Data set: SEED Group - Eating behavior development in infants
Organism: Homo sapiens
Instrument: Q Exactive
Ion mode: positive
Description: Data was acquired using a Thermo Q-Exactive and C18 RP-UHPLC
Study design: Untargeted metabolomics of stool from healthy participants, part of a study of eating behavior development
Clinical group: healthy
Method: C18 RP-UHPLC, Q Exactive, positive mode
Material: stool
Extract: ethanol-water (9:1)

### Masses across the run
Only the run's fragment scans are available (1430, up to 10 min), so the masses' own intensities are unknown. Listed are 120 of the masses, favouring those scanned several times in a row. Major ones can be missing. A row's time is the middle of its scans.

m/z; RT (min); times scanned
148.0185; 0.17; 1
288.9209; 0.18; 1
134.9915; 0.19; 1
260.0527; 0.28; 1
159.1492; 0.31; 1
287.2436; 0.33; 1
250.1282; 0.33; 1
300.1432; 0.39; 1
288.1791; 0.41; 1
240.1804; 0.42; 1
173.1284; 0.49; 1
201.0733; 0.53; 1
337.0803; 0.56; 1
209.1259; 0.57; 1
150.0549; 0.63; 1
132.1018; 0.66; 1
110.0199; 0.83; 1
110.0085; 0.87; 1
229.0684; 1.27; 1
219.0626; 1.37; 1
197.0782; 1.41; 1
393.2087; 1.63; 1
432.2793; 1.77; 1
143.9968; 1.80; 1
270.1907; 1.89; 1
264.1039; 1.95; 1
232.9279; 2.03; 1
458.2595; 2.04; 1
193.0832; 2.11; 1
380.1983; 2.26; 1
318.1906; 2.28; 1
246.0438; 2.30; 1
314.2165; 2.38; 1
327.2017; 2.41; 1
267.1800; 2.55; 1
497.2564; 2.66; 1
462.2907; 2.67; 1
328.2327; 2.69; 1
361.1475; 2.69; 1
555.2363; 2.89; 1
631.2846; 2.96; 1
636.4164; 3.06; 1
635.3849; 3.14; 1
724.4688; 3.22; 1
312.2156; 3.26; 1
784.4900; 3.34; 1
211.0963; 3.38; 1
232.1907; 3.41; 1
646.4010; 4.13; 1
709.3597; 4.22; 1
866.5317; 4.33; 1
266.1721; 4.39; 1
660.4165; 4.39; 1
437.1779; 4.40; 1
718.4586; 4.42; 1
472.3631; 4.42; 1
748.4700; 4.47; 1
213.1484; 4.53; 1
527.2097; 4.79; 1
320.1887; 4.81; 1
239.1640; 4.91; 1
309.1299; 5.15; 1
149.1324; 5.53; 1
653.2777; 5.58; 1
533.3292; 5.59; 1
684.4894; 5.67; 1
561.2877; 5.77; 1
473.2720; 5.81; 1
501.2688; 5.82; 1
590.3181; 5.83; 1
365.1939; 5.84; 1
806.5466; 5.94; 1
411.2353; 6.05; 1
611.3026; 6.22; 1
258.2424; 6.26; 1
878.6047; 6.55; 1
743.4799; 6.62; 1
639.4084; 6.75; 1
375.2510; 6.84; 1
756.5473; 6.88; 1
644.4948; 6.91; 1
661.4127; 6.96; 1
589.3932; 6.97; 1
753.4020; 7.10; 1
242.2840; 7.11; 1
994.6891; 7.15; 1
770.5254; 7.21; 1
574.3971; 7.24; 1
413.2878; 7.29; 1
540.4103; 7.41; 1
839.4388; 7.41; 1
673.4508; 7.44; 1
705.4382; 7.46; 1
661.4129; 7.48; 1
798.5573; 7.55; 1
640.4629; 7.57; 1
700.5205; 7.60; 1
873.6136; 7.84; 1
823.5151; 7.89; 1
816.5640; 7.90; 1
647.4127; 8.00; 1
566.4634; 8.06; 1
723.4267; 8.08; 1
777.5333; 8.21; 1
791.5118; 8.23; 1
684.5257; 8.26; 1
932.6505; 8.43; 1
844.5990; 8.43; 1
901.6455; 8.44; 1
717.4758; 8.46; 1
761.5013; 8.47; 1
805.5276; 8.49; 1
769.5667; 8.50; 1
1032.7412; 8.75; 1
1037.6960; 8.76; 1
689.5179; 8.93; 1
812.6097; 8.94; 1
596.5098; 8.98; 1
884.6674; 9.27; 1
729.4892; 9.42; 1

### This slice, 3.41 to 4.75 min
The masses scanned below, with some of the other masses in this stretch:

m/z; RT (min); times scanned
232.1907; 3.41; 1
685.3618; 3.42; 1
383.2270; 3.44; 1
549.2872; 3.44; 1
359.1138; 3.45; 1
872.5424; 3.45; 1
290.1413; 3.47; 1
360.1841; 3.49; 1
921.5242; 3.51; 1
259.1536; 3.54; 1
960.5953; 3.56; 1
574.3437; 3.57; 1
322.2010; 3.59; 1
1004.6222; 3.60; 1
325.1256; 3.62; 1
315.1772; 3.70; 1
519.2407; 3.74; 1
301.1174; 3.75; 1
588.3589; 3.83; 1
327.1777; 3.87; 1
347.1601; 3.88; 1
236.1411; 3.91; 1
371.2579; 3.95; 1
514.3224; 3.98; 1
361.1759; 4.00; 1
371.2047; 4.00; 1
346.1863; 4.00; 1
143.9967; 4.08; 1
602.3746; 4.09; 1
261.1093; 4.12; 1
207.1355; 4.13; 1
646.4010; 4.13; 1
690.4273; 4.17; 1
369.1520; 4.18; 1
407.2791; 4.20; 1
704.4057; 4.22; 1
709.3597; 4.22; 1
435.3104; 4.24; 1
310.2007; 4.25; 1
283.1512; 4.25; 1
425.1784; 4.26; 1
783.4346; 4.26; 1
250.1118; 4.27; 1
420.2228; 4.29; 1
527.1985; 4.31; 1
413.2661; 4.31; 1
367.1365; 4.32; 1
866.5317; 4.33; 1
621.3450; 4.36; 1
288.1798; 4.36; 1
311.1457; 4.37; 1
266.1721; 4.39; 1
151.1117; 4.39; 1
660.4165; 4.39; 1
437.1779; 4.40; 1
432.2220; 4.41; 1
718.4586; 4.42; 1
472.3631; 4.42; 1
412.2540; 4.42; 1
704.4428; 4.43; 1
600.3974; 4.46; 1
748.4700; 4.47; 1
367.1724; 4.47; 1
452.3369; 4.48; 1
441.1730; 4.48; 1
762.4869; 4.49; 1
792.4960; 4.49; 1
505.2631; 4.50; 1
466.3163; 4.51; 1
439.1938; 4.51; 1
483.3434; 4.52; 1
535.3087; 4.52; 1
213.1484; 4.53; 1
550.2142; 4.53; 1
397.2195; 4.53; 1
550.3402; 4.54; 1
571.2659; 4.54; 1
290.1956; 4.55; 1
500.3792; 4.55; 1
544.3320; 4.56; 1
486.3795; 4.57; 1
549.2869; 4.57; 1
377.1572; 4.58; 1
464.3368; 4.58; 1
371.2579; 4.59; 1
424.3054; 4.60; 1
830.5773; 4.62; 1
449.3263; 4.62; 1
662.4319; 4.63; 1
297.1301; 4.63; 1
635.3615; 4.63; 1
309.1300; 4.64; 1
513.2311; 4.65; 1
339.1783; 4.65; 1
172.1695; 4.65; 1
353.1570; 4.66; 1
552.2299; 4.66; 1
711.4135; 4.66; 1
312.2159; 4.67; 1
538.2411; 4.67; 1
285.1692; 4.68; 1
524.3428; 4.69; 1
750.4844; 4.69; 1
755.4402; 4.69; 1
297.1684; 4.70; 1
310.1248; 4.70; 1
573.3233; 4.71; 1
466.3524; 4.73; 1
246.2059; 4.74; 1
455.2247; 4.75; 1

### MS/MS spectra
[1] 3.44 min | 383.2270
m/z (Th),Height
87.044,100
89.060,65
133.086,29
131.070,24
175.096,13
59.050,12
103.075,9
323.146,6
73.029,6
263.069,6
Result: Ion C17H35O9+, likely [M+H]+ of C17H34O9; structure open.
Annotated peaks: 59.050 C3H7O+; 73.029 C3H5O2+; 87.044 C4H7O2+; 89.060 C4H9O2+; 103.075 C5H11O2+; 131.070 C6H11O3+; 175.096 C8H15O4+
Structure candidates for C17H34O9 [M+H]+, most likely first: COCCOCCOCCOCCOCCOCCOCCC(=O)OC (0.13); 2-methoxy-1,4,7,10,13,16,19,22-octaoxacyclotetracosane, COC1COCCOCCOCCOCCOCCOCCOCCO1 (0.06); something else (0.81)

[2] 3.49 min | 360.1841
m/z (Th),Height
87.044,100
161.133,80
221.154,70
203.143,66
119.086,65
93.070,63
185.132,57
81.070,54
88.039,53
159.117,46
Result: Ion C17H30NO5S+, likely [M+H]+ of C17H29NO5S; structure open.
Annotated peaks: 81.070 C6H9+; 87.044 C4H7O2+; 88.039 C3H6NO2+; 93.070 C7H9+; 119.086 C9H11+; 159.117 C12H15+; 161.133 C12H17+ (C5H13NO5S lost); 185.132 C14H17+; 203.143 C14H19O+; 221.154 C14H21O2+ (C3H9NO3S lost)

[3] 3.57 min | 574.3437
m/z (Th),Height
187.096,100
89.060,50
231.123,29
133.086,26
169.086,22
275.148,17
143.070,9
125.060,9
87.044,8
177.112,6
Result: Ion C25H52NO13+, likely [M+NH4]+ of C25H48O13; structure open.
Annotated peaks: 87.044 C4H7O2+; 89.060 C4H9O2+; 125.060 C7H9O2+; 143.070 C7H11O3+; 169.086 C9H13O3+; 177.112 C8H17O4+; 187.096 C9H15O4+; 231.123 C11H19O5+; 275.148 C13H23O6+
Structure candidates for C25H48O13 [M+NH4]+, most likely first: O=C(O)CCCCCC(=O)OCCOCCOCCOCCOCCOCCOCCOCCOCCO (in silico) (0.19); something else (0.81)

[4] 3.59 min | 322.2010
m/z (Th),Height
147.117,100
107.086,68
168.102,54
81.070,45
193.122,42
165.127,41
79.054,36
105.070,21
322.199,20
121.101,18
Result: Ion formula C18H28NO4+; adduct and structure open.
Annotated peaks: 79.054 C6H7+; 81.070 C6H9+; 105.070 C8H9+; 107.086 C8H11+; 121.101 C9H13+; 147.117 C11H15+ (C7H13NO4 lost); 165.127 C11H17O+ (C7H11NO3 lost); 168.102 C9H14NO2+ (C9H14O2 lost); 193.122 C12H17O2+ (C6H11NO2 lost); 322.199 precursor

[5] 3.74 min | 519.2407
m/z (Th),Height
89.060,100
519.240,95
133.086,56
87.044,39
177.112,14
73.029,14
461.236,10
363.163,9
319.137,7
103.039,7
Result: Tentative formulas, best first: C28H39O7S+, score 0.67; C22H40NaO12+, score 0.26. Assuming C28H39O7S+: peaks explained: 461.236 C26H37O5S+, 363.163 C20H27O4S+, 319.137 C18H23O3S+, 103.039 C4H7O3+, 87.044 C4H7O2+, 73.029 C3H5O2+. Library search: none.

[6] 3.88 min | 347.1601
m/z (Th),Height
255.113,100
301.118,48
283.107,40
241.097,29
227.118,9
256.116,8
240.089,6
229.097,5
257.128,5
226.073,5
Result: Ion C18H23N2O5+, likely [M+H]+ of C18H22N2O5; structure open.
Annotated peaks: 227.118 C14H15N2O+ (C4H8O4 lost); 229.097 C13H13N2O2+ (C5H10O3 lost); 241.097 C14H13N2O2+ (C4H10O3 lost); 255.113 C15H15N2O2+ (C3H8O3 lost); 257.128 C15H17N2O2+ (C3H6O3 lost); 283.107 C16H15N2O3+; 301.118 C16H17N2O4+ (C2H6O lost)

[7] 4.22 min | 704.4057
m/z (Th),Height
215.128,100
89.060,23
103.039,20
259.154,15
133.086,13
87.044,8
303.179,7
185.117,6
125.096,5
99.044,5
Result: Ion C31H62NO16+, likely [M+NH4]+ of C31H58O16; structure open.
Annotated peaks: 87.044 C4H7O2+; 89.060 C4H9O2+; 99.044 C5H7O2+; 103.039 C4H7O3+; 125.096 C8H13O+; 185.117 C10H17O3+; 215.128 C11H19O4+; 259.154 C13H23O5+; 303.179 C15H27O6+
Structure candidates for C31H58O16 [M+NH4]+, most likely first: O=C(O)CCCCCCCC(=O)OCCOCCOCCOCCOCCOCCOCCOCCOCCOCCOCC(=O)O (in silico) (0.22); something else (0.78)

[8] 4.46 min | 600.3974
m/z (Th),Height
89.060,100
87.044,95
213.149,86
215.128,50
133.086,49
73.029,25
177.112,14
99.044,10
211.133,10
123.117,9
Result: Ion formula probably C28H58NO12+. This spectrum alone may not be enough to confirm it.
Annotated peaks: 73.029 C3H5O2+; 87.044 C4H7O2+; 89.060 C4H9O2+; 99.044 C5H7O2+; 123.117 C9H15+; 177.112 C8H17O4+; 211.133 C12H19O3+; 213.149 C12H21O3+; 215.128 C11H19O4+

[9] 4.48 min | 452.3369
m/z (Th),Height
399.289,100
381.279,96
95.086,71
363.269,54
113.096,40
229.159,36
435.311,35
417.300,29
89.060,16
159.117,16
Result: Ion C26H46NO5+, likely [M+NH4]+ of C26H42O5; structure open.
Annotated peaks: 95.086 C7H11+; 113.096 C7H13O+; 159.117 C12H15+; 229.159 C16H21O+; 363.269 C26H35O+; 381.279 C26H37O2+; 399.289 C26H39O3+ (2 H2O + NH3 lost); 417.300 C26H41O4+ (H2O + NH3 lost); 435.311 C26H43O5+ (NH3 lost)

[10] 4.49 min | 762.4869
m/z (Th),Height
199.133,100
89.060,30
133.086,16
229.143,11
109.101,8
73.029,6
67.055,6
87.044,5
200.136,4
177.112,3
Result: Ion formula probably C35H72NO16+.
Annotated peaks: 67.055 C5H7+; 73.029 C3H5O2+; 87.044 C4H7O2+; 89.060 C4H9O2+; 109.101 C8H13+; 199.133 C11H19O3+; 229.143 C12H21O4+

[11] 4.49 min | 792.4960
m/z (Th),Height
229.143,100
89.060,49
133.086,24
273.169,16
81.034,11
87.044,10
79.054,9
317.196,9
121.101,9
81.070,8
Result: Ion C36H74NO17+, likely [M+NH4]+ of C36H70O17; structure open.
Annotated peaks: 79.054 C6H7+; 81.034 C5H5O+; 81.070 C6H9+; 87.044 C4H7O2+; 89.060 C4H9O2+; 121.101 C9H13+; 229.143 C12H21O4+; 273.169 C14H25O5+; 317.196 C16H29O6+
Structure candidates for C36H70O17 [M+NH4]+, most likely first: O=C(O)CCCCCCCCC(=O)OCCOCCOCCOCCOCCOCCOCCOCCOCCOCCOCCOCCOCCO (in silico) (0.10); something else (0.90)

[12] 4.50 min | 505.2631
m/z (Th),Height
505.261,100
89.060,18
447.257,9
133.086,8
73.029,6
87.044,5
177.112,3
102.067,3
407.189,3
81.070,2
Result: By mass alone: 89.060 C4H9O2+, 87.044 C4H7O2+, 81.070 C6H9+, 73.029 C3H5O2+. Possible markers: 89.060 (polyethylene glycol unit). Tentative formulas, best first: C22H42NaO11+, score 0.09. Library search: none.

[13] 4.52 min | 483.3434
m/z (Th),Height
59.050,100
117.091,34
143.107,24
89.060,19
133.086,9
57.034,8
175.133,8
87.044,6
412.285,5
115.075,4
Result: Likely glycocholic acid, CC(CCC(=O)NCC(=O)O)C1CCC2C3C(O)CC4CC(O)CCC4(C)C3CC(O)C12C or a close isomer (C26H43NO6, [M+NH4]+).
Annotated peaks: 57.034 C3H5O+; 59.050 C3H7O+; 87.044 C4H7O2+; 115.075 C6H11O2+; 117.091 C6H13O2+; 143.107 C8H15O2+; 175.133 C9H19O3+; 412.285 C26H38NO3+
Structure candidates for C26H43NO6 [M+NH4]+, most likely first: glycocholic acid, CC(CCC(=O)NCC(=O)O)C1CCC2C3C(O)CC4CC(O)CCC4(C)C3CC(O)C12C (0.08); CC(CCC(=O)NCC(=O)O)C1CCC2C3(O)CCC4CC(O)CCC4(C)C3CC(O)C12C (0.05); something else (0.87)

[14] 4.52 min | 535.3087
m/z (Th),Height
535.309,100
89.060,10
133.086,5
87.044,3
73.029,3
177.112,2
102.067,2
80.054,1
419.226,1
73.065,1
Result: [M+Na]+ of C24H48O11; best candidate, uncertain: CCCCCC(=O)OCCOCCOCCOCCOCCOCCOCCOCCOCCO. This ion alone may not settle the call.
Annotated peaks: 73.029 C3H5O2+; 73.065 C4H9O+; 87.044 C4H7O2+; 89.060 C4H9O2+; 177.112 C8H17O4+; 419.226 C18H36NaO9+ (C6H12O2 lost); 535.309 precursor

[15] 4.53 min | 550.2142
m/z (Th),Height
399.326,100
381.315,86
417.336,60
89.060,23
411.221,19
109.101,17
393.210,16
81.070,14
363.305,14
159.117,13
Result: By mass alone: 159.117 C12H15+, 109.101 C8H13+, 89.060 C4H9O2+, 81.070 C6H9+. Possible markers: 89.060 (polyethylene glycol unit). Formula: undetermined. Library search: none.

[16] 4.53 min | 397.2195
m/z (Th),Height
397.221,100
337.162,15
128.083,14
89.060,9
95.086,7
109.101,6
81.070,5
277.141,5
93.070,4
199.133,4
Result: Ion formula probably C19H34NaO7+. This spectrum alone may not be enough to confirm it.
Annotated peaks: 81.070 C6H9+; 89.060 C4H9O2+; 93.070 C7H9+; 95.086 C7H11+; 109.101 C8H13+; 199.133 C11H19O3+ (C8H15NaO4 lost); 277.141 C14H22NaO4+ (C5H12O3 lost); 337.162 C16H26NaO6+ (C3H8O lost); 397.221 precursor

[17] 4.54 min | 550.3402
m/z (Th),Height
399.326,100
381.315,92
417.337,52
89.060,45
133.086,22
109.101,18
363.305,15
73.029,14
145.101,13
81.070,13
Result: Ion formula C27H52NO8S+; adduct and structure open.

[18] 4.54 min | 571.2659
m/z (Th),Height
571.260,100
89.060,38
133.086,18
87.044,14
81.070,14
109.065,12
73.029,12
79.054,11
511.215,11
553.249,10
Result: By mass alone: 109.065 C7H9O+, 89.060 C4H9O2+, 87.044 C4H7O2+, 81.070 C6H9+, 79.054 C6H7+, 73.029 C3H5O2+. Possible markers: 89.060 (polyethylene glycol unit). Tentative formulas, best first: C33H40NaO7+, score 0.18. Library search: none.

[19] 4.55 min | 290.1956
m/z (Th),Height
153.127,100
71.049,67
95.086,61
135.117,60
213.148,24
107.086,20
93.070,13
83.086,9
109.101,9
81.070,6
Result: Ion C14H28NO5+, likely [M+NH4]+ of C14H24O5; structure open.
Annotated peaks: 71.049 C4H7O+; 81.070 C6H9+; 83.086 C6H11+; 93.070 C7H9+; 95.086 C7H11+ (C7H17NO5 lost); 107.086 C8H11+; 109.101 C8H13+ (C6H15NO5 lost); 135.117 C10H15+; 153.127 C10H17O+ (C4H11NO4 lost); 213.148 C12H21O3+ (C2H7NO2 lost)

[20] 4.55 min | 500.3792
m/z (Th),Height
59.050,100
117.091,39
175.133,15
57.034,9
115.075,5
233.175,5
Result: Likely PPG (8), CC(O)COC(C)COC(C)COC(C)COC(C)COC(C)COC(C)COC(C)CO (C24H50O9, [M+NH4]+).
Annotated peaks: 57.034 C3H5O+; 59.050 C3H7O+; 115.075 C6H11O2+; 117.091 C6H13O2+; 175.133 C9H19O3+; 233.175 C12H25O4+
Structure candidates for C24H50O9 [M+NH4]+, most likely first: PPG (8), CC(O)COC(C)COC(C)COC(C)COC(C)COC(C)COC(C)COC(C)CO (0.72); CC(O)COC(C)COC(C)COC(C)COCC(C)OCC(C)OCC(C)OCC(C)O (0.06); something else (0.22)

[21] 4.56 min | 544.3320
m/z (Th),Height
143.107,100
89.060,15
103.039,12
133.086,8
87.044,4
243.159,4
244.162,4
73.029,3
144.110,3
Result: Likely CCCCCC(=O)OCCOCCOCCOCCOCCOCCOCCOCCOCC(=O)O (C24H46O12, [M+NH4]+).
Annotated peaks: 87.044 C4H7O2+; 89.060 C4H9O2+; 103.039 C4H7O3+ (piece *CCOCC(=O)O); 143.107 C8H15O2+ (piece *CCOC(=O)CCCCC); 243.159 C13H23O4+
Structure candidates for C24H46O12 [M+NH4]+, most likely first: CCCCCC(=O)OCCOCCOCCOCCOCCOCCOCCOCCOCC(=O)O (0.74); something else (0.26)

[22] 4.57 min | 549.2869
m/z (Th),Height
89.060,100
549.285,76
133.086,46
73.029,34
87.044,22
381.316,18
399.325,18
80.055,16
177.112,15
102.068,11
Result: Appears at about the same time as scan 21, and together they fit one molecule, C24H46O12, as [M+NH4]+ there and [M+Na]+ here. [M+Na]+ of C24H46O12; best candidate, uncertain: CCCCCC(=O)OCCOCCOCCOCCOCCOCCOCCOCCOCC(=O)O. This ion alone may not settle the call.
Annotated peaks: 73.029 C3H5O2+; 87.044 C4H7O2+; 89.060 C4H9O2+; 177.112 C8H17O4+; 549.285 precursor

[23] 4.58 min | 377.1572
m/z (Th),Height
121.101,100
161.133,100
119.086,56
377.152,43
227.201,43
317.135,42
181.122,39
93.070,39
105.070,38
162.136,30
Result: Ion C18H26NaO7+, likely [M+Na]+ of C18H26O7; structure open.
Annotated peaks: 93.070 C7H9+; 105.070 C8H9+; 119.086 C9H11+; 121.101 C9H13+; 161.133 C12H17+; 181.122 C11H17O2+ (C7H9NaO5 lost); 317.135 C16H22NaO5+ (C2H4O2 lost)
Structure candidates for C18H26O7 [M+Na]+, most likely first: CC(=O)OCC(OC(C)=O)C(OC(C)=O)C1CC(C)=C(C)CC1C=O (0.33); COC(=O)C=CCCCCC1C(OC(C)=O)CC(OC(C)=O)C1C=O (0.03); COC(=O)CC=C(C)C(C)C1C=CC(OC(C)=O)C(COC(C)=O)O1 (0.03); something else (0.61)

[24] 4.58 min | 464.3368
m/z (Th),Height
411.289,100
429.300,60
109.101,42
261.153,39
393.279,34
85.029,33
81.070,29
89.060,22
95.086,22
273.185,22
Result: Ion C27H46NO5+, likely [M+NH4]+ of C27H42O5; structure open.
Annotated peaks: 81.070 C6H9+; 85.029 C4H5O2+; 95.086 C7H11+; 109.101 C8H13+; 273.185 C18H25O2+ (C9H21NO3 lost); 393.279 C27H37O2+; 411.289 C27H39O3+ (2 H2O + NH3 lost); 429.300 C27H41O4+ (H2O + NH3 lost)

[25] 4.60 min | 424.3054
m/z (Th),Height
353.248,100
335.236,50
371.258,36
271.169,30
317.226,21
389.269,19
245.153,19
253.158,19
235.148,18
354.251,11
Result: [M+NH4]+ of C24H38O5; best candidate, uncertain: 7-Ketodeoxycholic acid, CC(CCC(=O)O)C1CCC2C3C(=O)CC4CC(O)CCC4(C)C3CC(O)C12C.
Annotated peaks: 335.236 C24H31O+; 353.248 C24H33O2+; 371.258 C24H35O3+ (2 H2O + NH3 lost); 389.269 C24H37O4+ (H2O + NH3 lost)
Structure candidates for C24H38O5 [M+NH4]+, most likely first: 7-Ketodeoxycholic acid, CC(CCC(=O)O)C1CCC2C3C(=O)CC4CC(O)CCC4(C)C3CC(O)C12C (0.67); something else (0.33)

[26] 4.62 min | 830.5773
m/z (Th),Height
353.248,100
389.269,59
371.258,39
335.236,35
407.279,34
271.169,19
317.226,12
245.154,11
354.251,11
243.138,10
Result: Elutes with scan 25, and the two masses fit one molecule, C24H38O5, as [M+NH4]+ there and [2M+NH4]+ here. From this scan alone: [2M+NH4]+ of C24H38O5; a weak lead is CC(CCC(=O)O)C1CCC2C3C(=O)C(O)C4CC(O)CCC4(C)C3CCC12C or something close to it. This ion alone may not settle the call.
Annotated peaks: 243.138 C16H19O2+; 245.154 C16H21O2+; 271.169 C18H23O2+; 317.226 C24H29+; 335.236 C24H31O+; 353.248 C24H33O2+; 371.258 C24H35O3+; 389.269 C24H37O4+; 407.279 C24H39O5+

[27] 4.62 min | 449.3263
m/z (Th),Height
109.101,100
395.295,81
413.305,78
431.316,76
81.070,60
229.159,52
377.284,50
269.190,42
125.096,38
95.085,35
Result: Ion formula C27H45O5+; adduct and structure open. Class: Steroids and steroid derivatives.
Annotated peaks: 81.070 C6H9+; 95.085 C7H11+; 109.101 C8H13+; 125.096 C8H13O+; 229.159 C16H21O+; 377.284 C27H37O+; 395.295 C27H39O2+ (3 H2O lost); 413.305 C27H41O3+ (2 H2O lost); 431.316 C27H43O4+ (H2O lost)

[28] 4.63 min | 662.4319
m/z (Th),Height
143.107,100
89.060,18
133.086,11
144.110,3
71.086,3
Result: Likely CCCCCC(=O)OCCOCCOCCOCCOCCOCCOCCOCCOCCOCCOCCOCCO (C30H60O14, [M+NH4]+). Class: Fatty Acyls.
Annotated peaks: 89.060 C4H9O2+ (piece *CCOCCO); 143.107 C8H15O2+ (piece *CCOC(=O)CCCCC)
Structure candidates for C30H60O14 [M+NH4]+, most likely first: CCCCCC(=O)OCCOCCOCCOCCOCCOCCOCCOCCOCCOCCOCCOCCO (0.74); something else (0.26)

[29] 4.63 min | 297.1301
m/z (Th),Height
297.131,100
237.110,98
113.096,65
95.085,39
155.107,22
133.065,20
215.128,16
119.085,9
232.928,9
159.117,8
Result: Ion formula probably C13H22NaO6+. This ion alone may not settle the call.
Annotated peaks: 95.085 C7H11+; 113.096 C7H13O+ (C6H9NaO5 lost); 119.085 C9H11+; 133.065 C9H9O+; 155.107 C9H15O2+ (C4H7NaO4 lost); 159.117 C12H15+; 215.128 C11H19O4+ (C2H3NaO2 lost); 237.110 C11H18NaO4+ (C2H4O2 lost); 297.131 precursor

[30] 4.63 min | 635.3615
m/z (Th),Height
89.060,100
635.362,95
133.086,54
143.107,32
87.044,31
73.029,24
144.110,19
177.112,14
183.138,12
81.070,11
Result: Ion C29H56NaO13+, likely [M+Na]+ of C29H56O13; structure open. This ion alone may not settle the call.
Annotated peaks: 73.029 C3H5O2+; 81.070 C6H9+; 87.044 C4H7O2+; 89.060 C4H9O2+; 143.107 C8H15O2+; 177.112 C8H17O4+; 183.138 C11H19O2+; 635.362 precursor

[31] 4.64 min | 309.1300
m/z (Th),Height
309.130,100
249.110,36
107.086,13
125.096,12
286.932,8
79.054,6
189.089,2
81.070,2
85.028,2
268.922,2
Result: Ion C14H22NaO6+, likely [M+Na]+ of C14H22O6; structure open. A better scan would help confirm this.
Annotated peaks: 79.054 C6H7+; 81.070 C6H9+; 85.028 C4H5O2+; 107.086 C8H11+; 125.096 C8H13O+ (C6H9NaO5 lost); 189.089 C10H14NaO2+ (C4H8O4 lost); 249.110 C12H18NaO4+ (C2H4O2 lost); 309.130 precursor

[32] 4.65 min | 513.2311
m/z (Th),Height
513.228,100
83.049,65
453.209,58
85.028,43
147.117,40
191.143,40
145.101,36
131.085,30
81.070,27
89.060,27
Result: Ion C23H38NaO11+, likely [M+Na]+ of C23H38O11; structure open. This ion alone may not settle the call.
Annotated peaks: 81.070 C6H9+; 83.049 C5H7O+; 85.028 C4H5O2+; 89.060 C4H9O2+; 131.085 C10H11+; 145.101 C11H13+; 147.117 C11H15+; 191.143 C13H19O+; 453.209 C21H34NaO9+ (C2H4O2 lost); 513.228 precursor

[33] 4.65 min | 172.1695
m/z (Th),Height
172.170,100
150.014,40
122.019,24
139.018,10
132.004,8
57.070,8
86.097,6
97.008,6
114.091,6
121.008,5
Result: Ion C10H22NO+, likely [M+H]+ of C10H21NO; structure open.

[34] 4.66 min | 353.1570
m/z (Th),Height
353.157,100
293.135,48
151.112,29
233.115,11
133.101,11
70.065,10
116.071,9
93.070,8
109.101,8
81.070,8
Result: Neutral losses: C2H4O2 to 293.135. By mass alone: 151.112 C10H15O+, 116.071 C5H10NO2+, 109.101 C8H13+, 93.070 C7H9+, 81.070 C6H9+, 70.065 C4H8N+. Possible markers: 70.065 (proline immonium). Formula: undetermined. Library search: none.

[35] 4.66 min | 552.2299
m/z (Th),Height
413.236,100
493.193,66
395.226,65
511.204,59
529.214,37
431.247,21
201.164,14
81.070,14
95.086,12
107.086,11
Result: By mass alone: 107.086 C8H11+, 95.086 C7H11+, 81.070 C6H9+. Formula: undetermined. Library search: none.

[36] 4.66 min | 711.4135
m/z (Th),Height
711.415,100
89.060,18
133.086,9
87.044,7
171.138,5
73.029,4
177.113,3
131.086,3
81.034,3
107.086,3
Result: Ion C32H64NaO15+, likely [M+Na]+ of C32H64O15; structure open. This ion alone may not settle the call.
Annotated peaks: 73.029 C3H5O2+; 81.034 C5H5O+; 87.044 C4H7O2+; 89.060 C4H9O2+; 107.086 C8H11+; 131.086 C10H11+; 171.138 C10H19O2+; 177.113 C8H17O4+; 711.415 precursor

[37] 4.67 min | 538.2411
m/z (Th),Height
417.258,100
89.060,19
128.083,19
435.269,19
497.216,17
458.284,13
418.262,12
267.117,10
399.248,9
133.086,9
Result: Neutral losses: SO3 to 458.284. By mass alone: 89.060 C4H9O2+. Possible markers: 89.060 (polyethylene glycol unit). Formula: undetermined. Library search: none.

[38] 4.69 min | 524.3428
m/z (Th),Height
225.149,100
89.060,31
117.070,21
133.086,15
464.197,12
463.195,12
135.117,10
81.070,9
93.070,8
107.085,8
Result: Tentative formulas, best first: C25H50NO10+, score 0.66. If right, neutral C25H46O10, [M+NH4]+. Assuming C25H50NO10+: fragments: 225.149 C13H21O3+, 135.117 C10H15+, 117.070 C9H9+, 107.085 C8H11+, 93.070 C7H9+, 89.060 C4H9O2+, 81.070 C6H9+. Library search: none.

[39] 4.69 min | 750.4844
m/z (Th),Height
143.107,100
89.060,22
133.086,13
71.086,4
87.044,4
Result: Ion C34H72NO16+, likely [M+NH4]+ of C34H68O16; structure open.
Annotated peaks: 89.060 C4H9O2+; 143.107 C8H15O2+
Structure candidates for C34H68O16 [M+NH4]+, most likely first: CCCCCC(=O)OCCOCCOCCOCCOCCOCCOCCOCCOCCOCCOCCOCCOCCOCCO (in silico) (0.20); something else (0.80)

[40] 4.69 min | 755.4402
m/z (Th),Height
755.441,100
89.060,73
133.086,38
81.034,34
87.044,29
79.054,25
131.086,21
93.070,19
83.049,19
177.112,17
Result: Appears at about the same time as scan 39, and the two masses fit one molecule, C34H68O16, as [M+NH4]+ there and [M+Na]+ here. So this ion is probably C34H68NaO16+.
Annotated peaks: 79.054 C6H7+; 81.034 C5H5O+; 83.049 C5H7O+; 87.044 C4H7O2+; 89.060 C4H9O2+; 93.070 C7H9+; 131.086 C10H11+; 177.112 C8H17O4+; 755.441 precursor

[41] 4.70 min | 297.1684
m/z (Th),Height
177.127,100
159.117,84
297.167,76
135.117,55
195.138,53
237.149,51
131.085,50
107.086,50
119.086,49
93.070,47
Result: Neutral losses: C6H10O5 to 135.117. By mass alone: 159.117 C12H15+, 135.117 C10H15+, 131.085 C10H11+, 119.086 C9H11+, 107.086 C8H11+, 93.070 C7H9+. Tentative formulas, best first: C16H25O5+, score 0.27. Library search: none.

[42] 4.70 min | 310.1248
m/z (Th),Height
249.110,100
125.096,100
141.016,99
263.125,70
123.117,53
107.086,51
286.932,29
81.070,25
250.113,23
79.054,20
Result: By mass alone: 125.096 C8H13O+, 123.117 C9H15+, 107.086 C8H11+, 81.070 C6H9+, 79.054 C6H7+. Formula: undetermined. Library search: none.

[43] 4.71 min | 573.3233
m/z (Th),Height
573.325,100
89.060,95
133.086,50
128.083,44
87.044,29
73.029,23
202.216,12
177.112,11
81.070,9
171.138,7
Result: Ion C27H50NaO11+, likely [M+Na]+ of C27H50O11; structure open. This ion alone may not settle the call.
Annotated peaks: 73.029 C3H5O2+; 81.070 C6H9+; 87.044 C4H7O2+; 89.060 C4H9O2+; 171.138 C10H19O2+; 177.112 C8H17O4+; 573.325 precursor

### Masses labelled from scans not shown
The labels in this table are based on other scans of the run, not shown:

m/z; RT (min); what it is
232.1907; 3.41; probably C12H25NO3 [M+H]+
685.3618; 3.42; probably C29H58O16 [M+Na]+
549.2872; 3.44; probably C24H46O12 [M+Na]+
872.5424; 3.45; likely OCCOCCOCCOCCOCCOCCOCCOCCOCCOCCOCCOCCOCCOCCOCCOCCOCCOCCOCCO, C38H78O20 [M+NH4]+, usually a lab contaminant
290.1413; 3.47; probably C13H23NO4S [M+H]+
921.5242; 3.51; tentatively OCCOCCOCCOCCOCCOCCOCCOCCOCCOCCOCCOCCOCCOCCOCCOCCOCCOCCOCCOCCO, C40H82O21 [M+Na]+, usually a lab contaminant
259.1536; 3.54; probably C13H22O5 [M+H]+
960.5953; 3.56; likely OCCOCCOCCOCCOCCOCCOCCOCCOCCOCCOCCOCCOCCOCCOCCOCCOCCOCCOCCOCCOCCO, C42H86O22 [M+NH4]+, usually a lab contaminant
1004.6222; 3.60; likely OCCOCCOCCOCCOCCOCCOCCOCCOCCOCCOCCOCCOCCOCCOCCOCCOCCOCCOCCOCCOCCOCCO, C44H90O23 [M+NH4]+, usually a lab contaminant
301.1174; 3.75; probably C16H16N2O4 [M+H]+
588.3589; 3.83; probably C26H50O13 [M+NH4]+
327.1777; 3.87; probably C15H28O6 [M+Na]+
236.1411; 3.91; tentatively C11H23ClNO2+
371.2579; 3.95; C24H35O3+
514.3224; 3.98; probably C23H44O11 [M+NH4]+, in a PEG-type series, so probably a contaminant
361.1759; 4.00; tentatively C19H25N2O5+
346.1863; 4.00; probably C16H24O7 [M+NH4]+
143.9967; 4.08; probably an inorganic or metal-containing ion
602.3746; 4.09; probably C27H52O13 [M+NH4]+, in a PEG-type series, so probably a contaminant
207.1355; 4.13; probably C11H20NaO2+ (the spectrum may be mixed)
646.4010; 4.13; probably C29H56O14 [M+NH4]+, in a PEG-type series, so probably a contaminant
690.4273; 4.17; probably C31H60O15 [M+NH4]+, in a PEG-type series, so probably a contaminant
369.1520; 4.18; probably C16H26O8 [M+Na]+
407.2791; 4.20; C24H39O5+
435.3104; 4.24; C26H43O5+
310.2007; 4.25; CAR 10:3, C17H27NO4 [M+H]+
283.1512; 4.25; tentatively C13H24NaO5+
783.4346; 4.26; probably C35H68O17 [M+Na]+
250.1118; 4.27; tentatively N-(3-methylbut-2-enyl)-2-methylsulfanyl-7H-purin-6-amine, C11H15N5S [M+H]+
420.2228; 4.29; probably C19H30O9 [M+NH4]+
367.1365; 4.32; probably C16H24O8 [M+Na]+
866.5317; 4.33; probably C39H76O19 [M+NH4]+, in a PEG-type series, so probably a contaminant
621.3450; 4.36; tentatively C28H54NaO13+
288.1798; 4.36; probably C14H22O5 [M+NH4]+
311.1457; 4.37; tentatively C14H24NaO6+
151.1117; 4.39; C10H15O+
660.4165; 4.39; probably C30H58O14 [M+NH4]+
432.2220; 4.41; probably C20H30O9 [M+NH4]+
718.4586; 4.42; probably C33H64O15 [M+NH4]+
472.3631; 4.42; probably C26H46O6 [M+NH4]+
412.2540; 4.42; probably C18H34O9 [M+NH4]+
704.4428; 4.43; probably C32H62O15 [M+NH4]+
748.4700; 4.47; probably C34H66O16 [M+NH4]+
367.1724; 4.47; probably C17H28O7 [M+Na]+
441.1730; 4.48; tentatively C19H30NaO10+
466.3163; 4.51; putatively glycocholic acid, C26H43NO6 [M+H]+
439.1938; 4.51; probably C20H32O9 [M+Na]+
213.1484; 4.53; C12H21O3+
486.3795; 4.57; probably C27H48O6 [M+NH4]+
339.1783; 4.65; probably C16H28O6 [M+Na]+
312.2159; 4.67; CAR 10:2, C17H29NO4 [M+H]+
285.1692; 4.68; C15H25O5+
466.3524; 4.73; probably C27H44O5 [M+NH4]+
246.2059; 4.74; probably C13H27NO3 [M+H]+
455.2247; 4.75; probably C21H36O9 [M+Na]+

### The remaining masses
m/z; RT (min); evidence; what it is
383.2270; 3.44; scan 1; probably C17H34O9 [M+H]+
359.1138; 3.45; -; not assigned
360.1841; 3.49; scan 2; probably C17H29NO5S [M+H]+
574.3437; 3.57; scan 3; probably C25H48O13 [M+NH4]+
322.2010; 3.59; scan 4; C18H28NO4+
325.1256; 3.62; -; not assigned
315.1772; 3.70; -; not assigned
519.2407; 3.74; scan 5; not assigned
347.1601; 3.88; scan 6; probably C18H22N2O5 [M+H]+
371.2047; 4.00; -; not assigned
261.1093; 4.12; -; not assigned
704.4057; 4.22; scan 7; probably C31H58O16 [M+NH4]+
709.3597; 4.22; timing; probably [M+Na]+ of the molecule that gives 704.4057 (C31H58O16)
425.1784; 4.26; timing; probably [M+Na]+ of the molecule that gives 420.2228 (C19H30O9)
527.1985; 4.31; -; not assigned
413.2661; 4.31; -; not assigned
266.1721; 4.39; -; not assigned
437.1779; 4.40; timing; probably [M+Na]+ of the molecule that gives 432.2220 (C20H30O9)
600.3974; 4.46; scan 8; tentatively C28H58NO12+
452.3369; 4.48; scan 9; probably C26H42O5 [M+NH4]+
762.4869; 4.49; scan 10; tentatively C35H72NO16+
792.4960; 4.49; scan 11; probably C36H70O17 [M+NH4]+
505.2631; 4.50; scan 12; not assigned
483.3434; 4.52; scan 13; likely glycocholic acid or an isomer, C26H43NO6 [M+NH4]+
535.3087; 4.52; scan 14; tentatively CCCCCC(=O)OCCOCCOCCOCCOCCOCCOCCOCCOCCO, C24H48O11 [M+Na]+, usually a lab contaminant
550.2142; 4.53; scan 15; not assigned
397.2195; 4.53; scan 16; tentatively C19H34NaO7+
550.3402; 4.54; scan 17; probably C27H52NO8S+
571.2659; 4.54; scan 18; not assigned
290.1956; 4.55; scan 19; probably C14H24O5 [M+NH4]+
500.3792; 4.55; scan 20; likely PPG (8), C24H50O9 [M+NH4]+, usually a lab contaminant
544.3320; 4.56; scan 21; likely CCCCCC(=O)OCCOCCOCCOCCOCCOCCOCCOCCOCC(=O)O, C24H46O12 [M+NH4]+, usually a lab contaminant
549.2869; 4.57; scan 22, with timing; probably [M+Na]+ of the molecule that gives 544.3320 (likely CCCCCC(=O)OCCOCCOCCOCCOCCOCCOCCOCCOCC(=O)O), usually a lab contaminant
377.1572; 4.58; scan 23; probably C18H26O7 [M+Na]+
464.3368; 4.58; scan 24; probably C27H42O5 [M+NH4]+
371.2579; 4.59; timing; probably [M+H-2H2O]+ of the molecule that gives 424.3054 (tentatively 7-Ketodeoxycholic acid)
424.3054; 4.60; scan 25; tentatively 7-Ketodeoxycholic acid, C24H38O5 [M+NH4]+
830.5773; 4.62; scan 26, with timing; tentatively CC(CCC(=O)O)C1CCC2C3C(=O)C(O)C4CC(O)CCC4(C)C3CCC12C or an isomer, C24H38O5 [2M+NH4]+, though it may just be [2M+NH4]+ of the molecule that gives 424.3054 (tentatively 7-Ketodeoxycholic acid)
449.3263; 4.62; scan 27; C27H45O5+
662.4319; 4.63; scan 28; likely CCCCCC(=O)OCCOCCOCCOCCOCCOCCOCCOCCOCCOCCOCCOCCO, C30H60O14 [M+NH4]+, usually a lab contaminant
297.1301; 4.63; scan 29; tentatively C13H22NaO6+
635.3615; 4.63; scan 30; probably C29H56O13 [M+Na]+, in a PEG-type series, so probably a contaminant
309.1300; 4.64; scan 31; probably C14H22O6 [M+Na]+
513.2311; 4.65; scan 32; probably C23H38O11 [M+Na]+
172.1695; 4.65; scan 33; probably C10H21NO [M+H]+
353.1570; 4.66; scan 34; not assigned
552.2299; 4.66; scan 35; not assigned
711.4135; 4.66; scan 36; probably C32H64O15 [M+Na]+
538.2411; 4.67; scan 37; not assigned
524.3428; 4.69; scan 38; not assigned
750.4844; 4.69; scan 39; probably C34H68O16 [M+NH4]+
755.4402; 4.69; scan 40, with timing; probably [M+Na]+ of the molecule that gives 750.4844 (C34H68O16)
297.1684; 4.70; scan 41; not assigned
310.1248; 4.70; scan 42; not assigned
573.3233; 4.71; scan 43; probably C27H50O11 [M+Na]+

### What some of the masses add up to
- At 4.22 min, 2 masses probably come from one molecule, C31H58O16: 704.4057 [M+NH4]+ and 709.3597 [M+Na]+.
- At 4.29 min, 2 masses probably come from one molecule, C19H30O9: 420.2228 [M+NH4]+ and 425.1784 [M+Na]+.
- At 4.41 min, 2 masses probably come from one molecule, C20H30O9: 432.2220 [M+NH4]+ and 437.1779 [M+Na]+.
- At 4.56 min, 2 masses probably come from one molecule, likely CCCCCC(=O)OCCOCCOCCOCCOCCOCCOCCOCCOCC(=O)O (C24H46O12), usually a lab contaminant: 544.3320 [M+NH4]+ and 549.2869 [M+Na]+.
- At 4.60 min, 2 masses probably come from one molecule, tentatively 7-Ketodeoxycholic acid (C24H38O5): 424.3054 [M+NH4]+ and 371.2579 [M+H-2H2O]+.
- At 4.69 min, 2 masses probably come from one molecule, C34H68O16: 750.4844 [M+NH4]+ and 755.4402 [M+Na]+.